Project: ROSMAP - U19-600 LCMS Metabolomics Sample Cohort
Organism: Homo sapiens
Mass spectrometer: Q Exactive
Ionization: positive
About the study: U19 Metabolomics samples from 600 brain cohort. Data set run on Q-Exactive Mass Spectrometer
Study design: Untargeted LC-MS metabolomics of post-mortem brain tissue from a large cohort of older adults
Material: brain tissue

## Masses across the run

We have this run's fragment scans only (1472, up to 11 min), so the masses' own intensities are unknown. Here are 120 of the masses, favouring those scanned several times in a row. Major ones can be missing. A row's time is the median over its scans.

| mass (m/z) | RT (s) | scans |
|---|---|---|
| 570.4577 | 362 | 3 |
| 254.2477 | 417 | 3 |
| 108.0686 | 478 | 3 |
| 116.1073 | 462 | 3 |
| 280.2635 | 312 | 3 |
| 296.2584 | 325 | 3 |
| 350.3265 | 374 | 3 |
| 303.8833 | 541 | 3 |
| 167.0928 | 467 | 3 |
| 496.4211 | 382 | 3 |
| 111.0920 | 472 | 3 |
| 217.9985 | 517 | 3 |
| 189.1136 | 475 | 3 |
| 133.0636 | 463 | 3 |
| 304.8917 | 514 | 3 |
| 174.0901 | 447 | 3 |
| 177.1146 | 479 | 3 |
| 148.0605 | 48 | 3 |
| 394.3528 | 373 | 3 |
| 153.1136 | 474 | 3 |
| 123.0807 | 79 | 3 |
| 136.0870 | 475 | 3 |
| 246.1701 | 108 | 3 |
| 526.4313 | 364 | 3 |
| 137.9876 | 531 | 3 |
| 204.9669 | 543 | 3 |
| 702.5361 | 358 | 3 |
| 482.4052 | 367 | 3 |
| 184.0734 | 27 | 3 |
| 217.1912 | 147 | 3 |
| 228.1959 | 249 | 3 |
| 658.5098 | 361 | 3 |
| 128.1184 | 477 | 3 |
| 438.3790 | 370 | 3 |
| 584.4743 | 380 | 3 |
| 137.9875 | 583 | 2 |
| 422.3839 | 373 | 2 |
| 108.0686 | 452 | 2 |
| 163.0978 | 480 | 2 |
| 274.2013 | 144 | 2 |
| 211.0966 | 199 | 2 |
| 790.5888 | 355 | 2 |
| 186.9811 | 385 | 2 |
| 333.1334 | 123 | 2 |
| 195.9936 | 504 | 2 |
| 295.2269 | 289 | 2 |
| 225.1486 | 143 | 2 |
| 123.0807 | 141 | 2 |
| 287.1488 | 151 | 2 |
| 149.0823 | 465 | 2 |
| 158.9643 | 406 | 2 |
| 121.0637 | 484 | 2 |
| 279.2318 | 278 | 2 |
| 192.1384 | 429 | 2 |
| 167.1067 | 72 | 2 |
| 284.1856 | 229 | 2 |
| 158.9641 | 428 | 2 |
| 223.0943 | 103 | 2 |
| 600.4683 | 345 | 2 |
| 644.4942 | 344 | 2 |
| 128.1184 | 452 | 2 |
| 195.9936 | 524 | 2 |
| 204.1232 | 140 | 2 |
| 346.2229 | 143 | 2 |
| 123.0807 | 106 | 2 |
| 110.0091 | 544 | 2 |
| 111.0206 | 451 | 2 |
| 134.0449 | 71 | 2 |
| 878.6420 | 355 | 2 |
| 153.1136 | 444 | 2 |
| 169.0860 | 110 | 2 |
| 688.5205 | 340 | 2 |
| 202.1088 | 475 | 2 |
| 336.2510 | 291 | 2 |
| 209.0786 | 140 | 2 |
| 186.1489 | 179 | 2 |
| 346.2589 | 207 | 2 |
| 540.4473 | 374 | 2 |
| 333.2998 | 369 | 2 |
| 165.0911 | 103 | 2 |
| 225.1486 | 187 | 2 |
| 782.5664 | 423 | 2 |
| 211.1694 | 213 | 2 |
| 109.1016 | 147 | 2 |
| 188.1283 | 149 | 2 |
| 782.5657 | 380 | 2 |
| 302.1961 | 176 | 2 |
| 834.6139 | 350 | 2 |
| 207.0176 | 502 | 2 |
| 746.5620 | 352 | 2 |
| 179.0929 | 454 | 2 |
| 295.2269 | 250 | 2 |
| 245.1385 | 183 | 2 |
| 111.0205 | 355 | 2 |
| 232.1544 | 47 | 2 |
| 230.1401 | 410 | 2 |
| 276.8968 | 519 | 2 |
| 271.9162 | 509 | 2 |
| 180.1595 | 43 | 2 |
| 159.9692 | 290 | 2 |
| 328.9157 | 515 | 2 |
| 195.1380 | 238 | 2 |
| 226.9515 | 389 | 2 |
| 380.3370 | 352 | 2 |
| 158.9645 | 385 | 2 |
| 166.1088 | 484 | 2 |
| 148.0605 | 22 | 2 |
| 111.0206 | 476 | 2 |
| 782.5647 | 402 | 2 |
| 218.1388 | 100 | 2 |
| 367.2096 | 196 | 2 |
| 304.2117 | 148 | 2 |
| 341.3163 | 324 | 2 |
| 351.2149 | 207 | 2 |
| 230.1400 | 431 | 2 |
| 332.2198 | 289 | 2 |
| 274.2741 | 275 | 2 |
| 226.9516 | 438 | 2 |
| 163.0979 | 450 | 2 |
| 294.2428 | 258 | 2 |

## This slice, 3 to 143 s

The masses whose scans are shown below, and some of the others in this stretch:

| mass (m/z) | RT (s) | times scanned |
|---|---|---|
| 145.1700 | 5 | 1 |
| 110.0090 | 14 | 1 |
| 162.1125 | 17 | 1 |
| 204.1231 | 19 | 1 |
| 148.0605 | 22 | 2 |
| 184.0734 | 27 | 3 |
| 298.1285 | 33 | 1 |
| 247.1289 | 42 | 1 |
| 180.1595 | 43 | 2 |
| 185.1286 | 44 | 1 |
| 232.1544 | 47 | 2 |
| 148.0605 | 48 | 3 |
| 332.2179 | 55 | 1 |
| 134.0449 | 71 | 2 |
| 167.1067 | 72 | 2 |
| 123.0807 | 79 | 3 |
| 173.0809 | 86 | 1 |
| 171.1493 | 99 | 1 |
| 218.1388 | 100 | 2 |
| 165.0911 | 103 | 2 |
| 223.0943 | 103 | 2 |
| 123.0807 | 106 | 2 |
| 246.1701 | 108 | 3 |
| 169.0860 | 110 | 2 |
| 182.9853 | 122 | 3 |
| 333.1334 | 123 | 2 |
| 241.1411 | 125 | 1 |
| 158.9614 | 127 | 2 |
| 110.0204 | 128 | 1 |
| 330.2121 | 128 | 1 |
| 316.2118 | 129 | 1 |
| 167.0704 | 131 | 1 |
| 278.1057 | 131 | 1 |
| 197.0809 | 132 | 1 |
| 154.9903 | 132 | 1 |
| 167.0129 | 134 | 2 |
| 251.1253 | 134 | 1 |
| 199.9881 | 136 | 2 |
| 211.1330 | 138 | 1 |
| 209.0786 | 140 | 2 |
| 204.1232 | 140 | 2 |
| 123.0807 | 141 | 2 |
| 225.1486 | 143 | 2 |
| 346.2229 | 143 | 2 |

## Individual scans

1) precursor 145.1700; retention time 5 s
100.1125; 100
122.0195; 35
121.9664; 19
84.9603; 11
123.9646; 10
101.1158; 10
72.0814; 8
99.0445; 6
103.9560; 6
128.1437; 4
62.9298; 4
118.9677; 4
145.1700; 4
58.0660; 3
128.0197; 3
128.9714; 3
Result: Likely formula C8H20N2 ([M+H]+, ion C8H21N2+). Estimated probability 0.92. Class: Organonitrogen compounds.
Peak assignments:
- m/z 72.0814 C4H10N+ (C4H11N lost)
- m/z 100.1125 C6H14N+ (C2H7N lost)
- m/z 145.1700 C8H21N2+ precursor

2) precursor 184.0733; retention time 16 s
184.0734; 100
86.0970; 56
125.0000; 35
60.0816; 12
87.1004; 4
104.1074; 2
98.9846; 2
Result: Putatively Phosphocholine (C5H15NO4P, [M]+): C[N+](C)(C)CCOP(=O)(O)O. Compound class: Organic nitrogen compounds > Organonitrogen compounds.
Peak assignments:
- m/z 60.0816 C3H10N+ protonated trimethylamine
- m/z 86.0970 C5H12N+ (H3PO4 lost)
- m/z 98.9846 H4O4P+ (C5H11N lost)
- m/z 104.1074 C5H14NO+ choline
- m/z 125.0000 C2H6O4P+ (C3H9N lost)
- m/z 184.0734 C5H15NO4P+ precursor

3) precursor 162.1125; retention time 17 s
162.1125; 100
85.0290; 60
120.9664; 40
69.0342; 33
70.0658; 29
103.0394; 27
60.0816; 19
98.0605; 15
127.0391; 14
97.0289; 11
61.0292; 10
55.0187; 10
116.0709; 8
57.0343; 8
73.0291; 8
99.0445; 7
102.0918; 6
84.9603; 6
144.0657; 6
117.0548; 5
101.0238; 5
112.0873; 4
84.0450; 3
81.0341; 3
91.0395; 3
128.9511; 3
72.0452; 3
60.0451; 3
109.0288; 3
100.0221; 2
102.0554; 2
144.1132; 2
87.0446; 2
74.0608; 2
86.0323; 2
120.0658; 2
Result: Ion formula C7H16NO3+; adduct and structure open. Estimated probability 1.00.
Peak assignments:
- m/z 55.0187 C3H3O+
- m/z 57.0343 C3H5O+ (C4H11NO2 lost)
- m/z 60.0451 C2H6NO+ (C5H10O2 lost)
- m/z 60.0816 C3H10N+ (C4H6O3 lost)
- m/z 61.0292 C2H5O2+ (C5H11NO lost)
- m/z 69.0342 C4H5O+
- m/z 70.0658 C4H8N+ (C3H8O3 lost)
- m/z 72.0452 C3H6NO+ (C4H10O2 lost)
- m/z 73.0291 C3H5O2+ (C4H11NO lost)
- m/z 81.0341 C5H5O+
- m/z 84.0450 C4H6NO+
- m/z 85.0290 C4H5O2+
- m/z 91.0395 C3H7O3+ (C4H9N lost)
- m/z 98.0605 C5H8NO+
- m/z 99.0445 C5H7O2+
- m/z 102.0554 C4H8NO2+ (C3H8O lost)
- m/z 102.0918 C5H12NO+ (C2H4O2 lost)
- m/z 103.0394 C4H7O3+ (C3H9N lost)
- m/z 116.0709 C5H10NO2+ (C2H6O lost)
- m/z 117.0548 C5H9O3+ (C2H7N lost)
- m/z 162.1125 C7H16NO3+ precursor

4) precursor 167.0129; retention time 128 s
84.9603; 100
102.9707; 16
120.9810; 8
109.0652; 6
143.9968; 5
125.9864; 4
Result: Reads as inorganic or metal-containing ion. Estimated probability 0.80.

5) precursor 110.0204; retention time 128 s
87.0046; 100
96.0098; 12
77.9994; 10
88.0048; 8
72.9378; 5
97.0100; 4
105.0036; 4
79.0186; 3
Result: Reads as inorganic or metal-containing ion. A better scan would help confirm this. Estimated probability 0.89.

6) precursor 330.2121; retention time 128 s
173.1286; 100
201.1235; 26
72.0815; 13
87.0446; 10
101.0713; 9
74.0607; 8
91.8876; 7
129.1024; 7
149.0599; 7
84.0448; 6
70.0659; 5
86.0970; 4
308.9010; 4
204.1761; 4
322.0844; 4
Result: By mass alone: 173.1286 C8H17N2O2+, 129.1024 C6H13N2O+, 101.0713 C4H9N2O+, 87.0446 C4H7O2+, 84.0448 C4H6NO+, 74.0607 C3H8NO+, 72.0815 C4H10N+.

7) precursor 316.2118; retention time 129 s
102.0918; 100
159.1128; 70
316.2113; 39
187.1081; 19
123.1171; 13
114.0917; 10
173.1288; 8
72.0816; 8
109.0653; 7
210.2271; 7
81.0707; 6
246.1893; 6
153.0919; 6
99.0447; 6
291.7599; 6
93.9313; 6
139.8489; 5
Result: Tentative composition C16H30NO5+. A better scan would help confirm this. Estimated probability 0.75.
Peak assignments:
- m/z 72.0816 C4H10N+
- m/z 81.0707 C6H9+
- m/z 99.0447 C5H7O2+
- m/z 102.0918 C5H12NO+
- m/z 109.0653 C7H9O+
- m/z 114.0917 C6H12NO+
- m/z 123.1171 C9H15+ (C7H15NO5 lost)
- m/z 153.0919 C9H13O2+ (C7H17NO3 lost)
- m/z 316.2113 C16H30NO5+ precursor

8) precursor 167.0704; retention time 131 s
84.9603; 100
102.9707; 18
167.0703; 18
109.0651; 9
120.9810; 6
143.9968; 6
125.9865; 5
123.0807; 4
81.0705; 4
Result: Ion formula C9H11O3+; adduct and structure open. Possibly formed in the source. Some main peaks are unassigned, so the spectrum may be mixed.

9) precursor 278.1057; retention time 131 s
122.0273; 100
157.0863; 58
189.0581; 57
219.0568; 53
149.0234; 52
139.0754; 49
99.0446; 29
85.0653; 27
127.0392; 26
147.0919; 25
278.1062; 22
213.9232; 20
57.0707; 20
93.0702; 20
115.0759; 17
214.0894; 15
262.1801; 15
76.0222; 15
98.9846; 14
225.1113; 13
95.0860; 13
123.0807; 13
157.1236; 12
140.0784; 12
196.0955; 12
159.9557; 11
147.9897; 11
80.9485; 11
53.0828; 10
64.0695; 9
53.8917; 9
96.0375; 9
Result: Tentative composition C11H20NO5S+. Estimated probability 0.63. Class: Carboxylic acids and derivatives.
Ranked candidates for C11H19NO5S [M+H]+:
- O=C(O)CCCCCCC(=O)NC(CS)C(=O)O (in silico): 11%
- something else: 89%
Peak assignments:
- m/z 57.0707 C4H9+
- m/z 76.0222 C2H6NS+
- m/z 85.0653 C5H9O+ (C6H11NO4S lost)
- m/z 93.0702 C7H9+ (C4H11NO5S lost)
- m/z 95.0860 C7H11+ (C4H9NO5S lost)
- m/z 99.0446 C5H7O2+ (C6H13NO3S lost)
- m/z 115.0759 C6H11O2+ (C5H9NO3S lost)
- m/z 122.0273 C3H8NO2S+ (C8H12O3 lost)
- m/z 123.0807 C8H11O+ (C3H9NO4S lost)
- m/z 127.0392 C6H7O3+ (C5H13NO2S lost)
- m/z 139.0754 C8H11O2+ (C3H9NO3S lost)
- m/z 149.0234 C8H5O3+
- m/z 157.0863 C8H13O3+ (C3H7NO2S lost)
- m/z 157.1236 C9H17O2+ (C2H3NO3S lost)
- m/z 189.0581 C8H13O3S+ (C3H7NO2 lost)
- m/z 214.0894 C10H16NO2S+ (CH2O2 + H2O lost)
- m/z 278.1062 C11H20NO5S+ precursor

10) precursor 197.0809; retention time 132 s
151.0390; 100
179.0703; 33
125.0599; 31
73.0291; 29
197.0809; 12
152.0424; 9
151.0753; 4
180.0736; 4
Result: [M+H]+ of C10H12O4; best candidate, uncertain: beta-Hydroxypropiovanillone, COc1cc(C(=O)CCO)ccc1O. Estimated probability 0.57. Class: Organooxygen compounds.
Ranked candidates for C10H12O4 [M+H]+:
- beta-Hydroxypropiovanillone, COc1cc(C(=O)CCO)ccc1O: 57%
- 3-hydroxy-1-(3-hydroxy-4-methoxyphenyl)propan-1-one, COc1ccc(C(=O)CCO)cc1O: 3%
- something else: 40%
Peak assignments:
- m/z 73.0291 C3H5O2+ (C7H8O2 lost)
- m/z 125.0599 C7H9O2+ (C3H4O2 lost)
- m/z 151.0390 C8H7O3+ (C2H6O lost)
- m/z 151.0753 C9H11O2+ (CH2O2 lost)
- m/z 179.0703 C10H11O3+ (H2O lost)
- m/z 197.0809 C10H13O4+ precursor

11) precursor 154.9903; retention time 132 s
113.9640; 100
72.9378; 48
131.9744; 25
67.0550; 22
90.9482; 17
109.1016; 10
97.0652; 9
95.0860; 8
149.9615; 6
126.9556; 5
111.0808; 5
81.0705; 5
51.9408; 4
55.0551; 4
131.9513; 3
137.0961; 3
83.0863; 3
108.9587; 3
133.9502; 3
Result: Likely iron adduct ion: FeC4H7N2O+. Estimated probability 0.95.

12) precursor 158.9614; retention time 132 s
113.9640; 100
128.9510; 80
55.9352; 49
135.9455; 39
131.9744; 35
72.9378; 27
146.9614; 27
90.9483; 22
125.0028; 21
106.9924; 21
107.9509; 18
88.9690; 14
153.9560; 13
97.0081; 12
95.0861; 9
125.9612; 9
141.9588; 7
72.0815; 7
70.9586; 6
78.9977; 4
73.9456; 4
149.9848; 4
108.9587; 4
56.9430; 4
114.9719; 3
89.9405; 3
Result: Reads as salt cluster ion. Estimated probability 0.80.

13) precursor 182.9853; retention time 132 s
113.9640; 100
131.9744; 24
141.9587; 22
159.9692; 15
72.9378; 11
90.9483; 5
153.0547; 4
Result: Reads as inorganic or metal-containing ion. Estimated probability 0.80.

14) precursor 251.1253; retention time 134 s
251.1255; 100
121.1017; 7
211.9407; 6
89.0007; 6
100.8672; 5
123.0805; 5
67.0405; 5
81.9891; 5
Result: Ion formula C12H20NaO4+; adduct and structure open. A better scan would help confirm this.

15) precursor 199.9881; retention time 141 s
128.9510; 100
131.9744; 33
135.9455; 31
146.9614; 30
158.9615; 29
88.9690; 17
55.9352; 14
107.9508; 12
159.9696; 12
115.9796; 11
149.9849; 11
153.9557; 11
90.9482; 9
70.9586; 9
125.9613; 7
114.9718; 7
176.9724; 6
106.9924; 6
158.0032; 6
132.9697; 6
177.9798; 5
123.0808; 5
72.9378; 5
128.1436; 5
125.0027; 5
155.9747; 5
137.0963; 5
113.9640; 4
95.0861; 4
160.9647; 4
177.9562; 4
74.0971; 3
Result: Reads as inorganic or metal-containing ion. Estimated probability 0.80.

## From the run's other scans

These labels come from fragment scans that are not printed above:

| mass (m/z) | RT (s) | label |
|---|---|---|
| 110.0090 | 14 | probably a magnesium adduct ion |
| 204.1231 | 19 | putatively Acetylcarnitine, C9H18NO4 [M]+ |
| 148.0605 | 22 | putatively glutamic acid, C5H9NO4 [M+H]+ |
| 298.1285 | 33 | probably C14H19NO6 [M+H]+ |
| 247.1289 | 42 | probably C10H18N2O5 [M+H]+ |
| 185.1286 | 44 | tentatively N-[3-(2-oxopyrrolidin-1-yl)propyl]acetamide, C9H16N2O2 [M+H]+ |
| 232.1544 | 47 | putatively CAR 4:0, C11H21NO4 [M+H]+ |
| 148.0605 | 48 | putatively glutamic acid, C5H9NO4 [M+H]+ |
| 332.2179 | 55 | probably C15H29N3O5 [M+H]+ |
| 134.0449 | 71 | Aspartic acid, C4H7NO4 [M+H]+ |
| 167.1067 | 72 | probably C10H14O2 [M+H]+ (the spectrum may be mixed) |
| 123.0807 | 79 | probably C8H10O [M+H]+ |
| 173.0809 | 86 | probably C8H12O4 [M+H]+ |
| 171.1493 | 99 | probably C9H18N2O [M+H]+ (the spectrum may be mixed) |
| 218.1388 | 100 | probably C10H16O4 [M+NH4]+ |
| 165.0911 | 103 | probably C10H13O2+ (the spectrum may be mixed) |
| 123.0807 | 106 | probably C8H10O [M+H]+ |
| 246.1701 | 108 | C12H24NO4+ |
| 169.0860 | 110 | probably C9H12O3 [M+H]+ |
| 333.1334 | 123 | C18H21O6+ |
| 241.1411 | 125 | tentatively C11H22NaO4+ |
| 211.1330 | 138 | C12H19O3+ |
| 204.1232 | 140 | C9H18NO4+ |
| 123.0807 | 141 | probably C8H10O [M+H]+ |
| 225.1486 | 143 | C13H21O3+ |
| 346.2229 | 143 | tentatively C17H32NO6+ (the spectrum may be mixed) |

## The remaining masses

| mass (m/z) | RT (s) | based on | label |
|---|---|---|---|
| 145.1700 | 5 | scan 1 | probably C8H20N2 [M+H]+ |
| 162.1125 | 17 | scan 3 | C7H16NO3+ |
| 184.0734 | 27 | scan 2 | putatively Phosphocholine, C5H15NO4P [M]+ |
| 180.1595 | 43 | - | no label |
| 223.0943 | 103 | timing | probably [M+Na]+ of the molecule that gives 218.1388 (C10H16O4) |
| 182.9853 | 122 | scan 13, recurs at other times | probably an inorganic or metal-containing ion (perhaps background, or a peak's tail) |
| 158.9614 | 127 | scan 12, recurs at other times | probably a salt cluster ion (perhaps background, or a peak's tail) |
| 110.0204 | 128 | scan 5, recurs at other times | probably an inorganic or metal-containing ion (perhaps background, or a peak's tail) |
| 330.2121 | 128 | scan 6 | no label |
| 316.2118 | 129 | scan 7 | tentatively C16H30NO5+ |
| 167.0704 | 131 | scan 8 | probably C9H11O3+ (the spectrum may be mixed) |
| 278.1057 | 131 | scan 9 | tentatively C11H20NO5S+ |
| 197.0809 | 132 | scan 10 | tentatively beta-Hydroxypropiovanillone, C10H12O4 [M+H]+ |
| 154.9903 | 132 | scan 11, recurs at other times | probably an iron adduct ion (perhaps background, or a peak's tail) |
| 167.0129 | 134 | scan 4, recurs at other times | probably an inorganic or metal-containing ion (perhaps background, or a peak's tail) |
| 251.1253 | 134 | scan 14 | probably C12H20NaO4+ |
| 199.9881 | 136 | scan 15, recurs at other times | probably an inorganic or metal-containing ion (perhaps background, or a peak's tail) |
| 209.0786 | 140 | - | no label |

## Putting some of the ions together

- At 100 s, 2 masses probably come from one molecule, C10H16O4: 218.1388 [M+NH4]+ and 223.0943 [M+Na]+.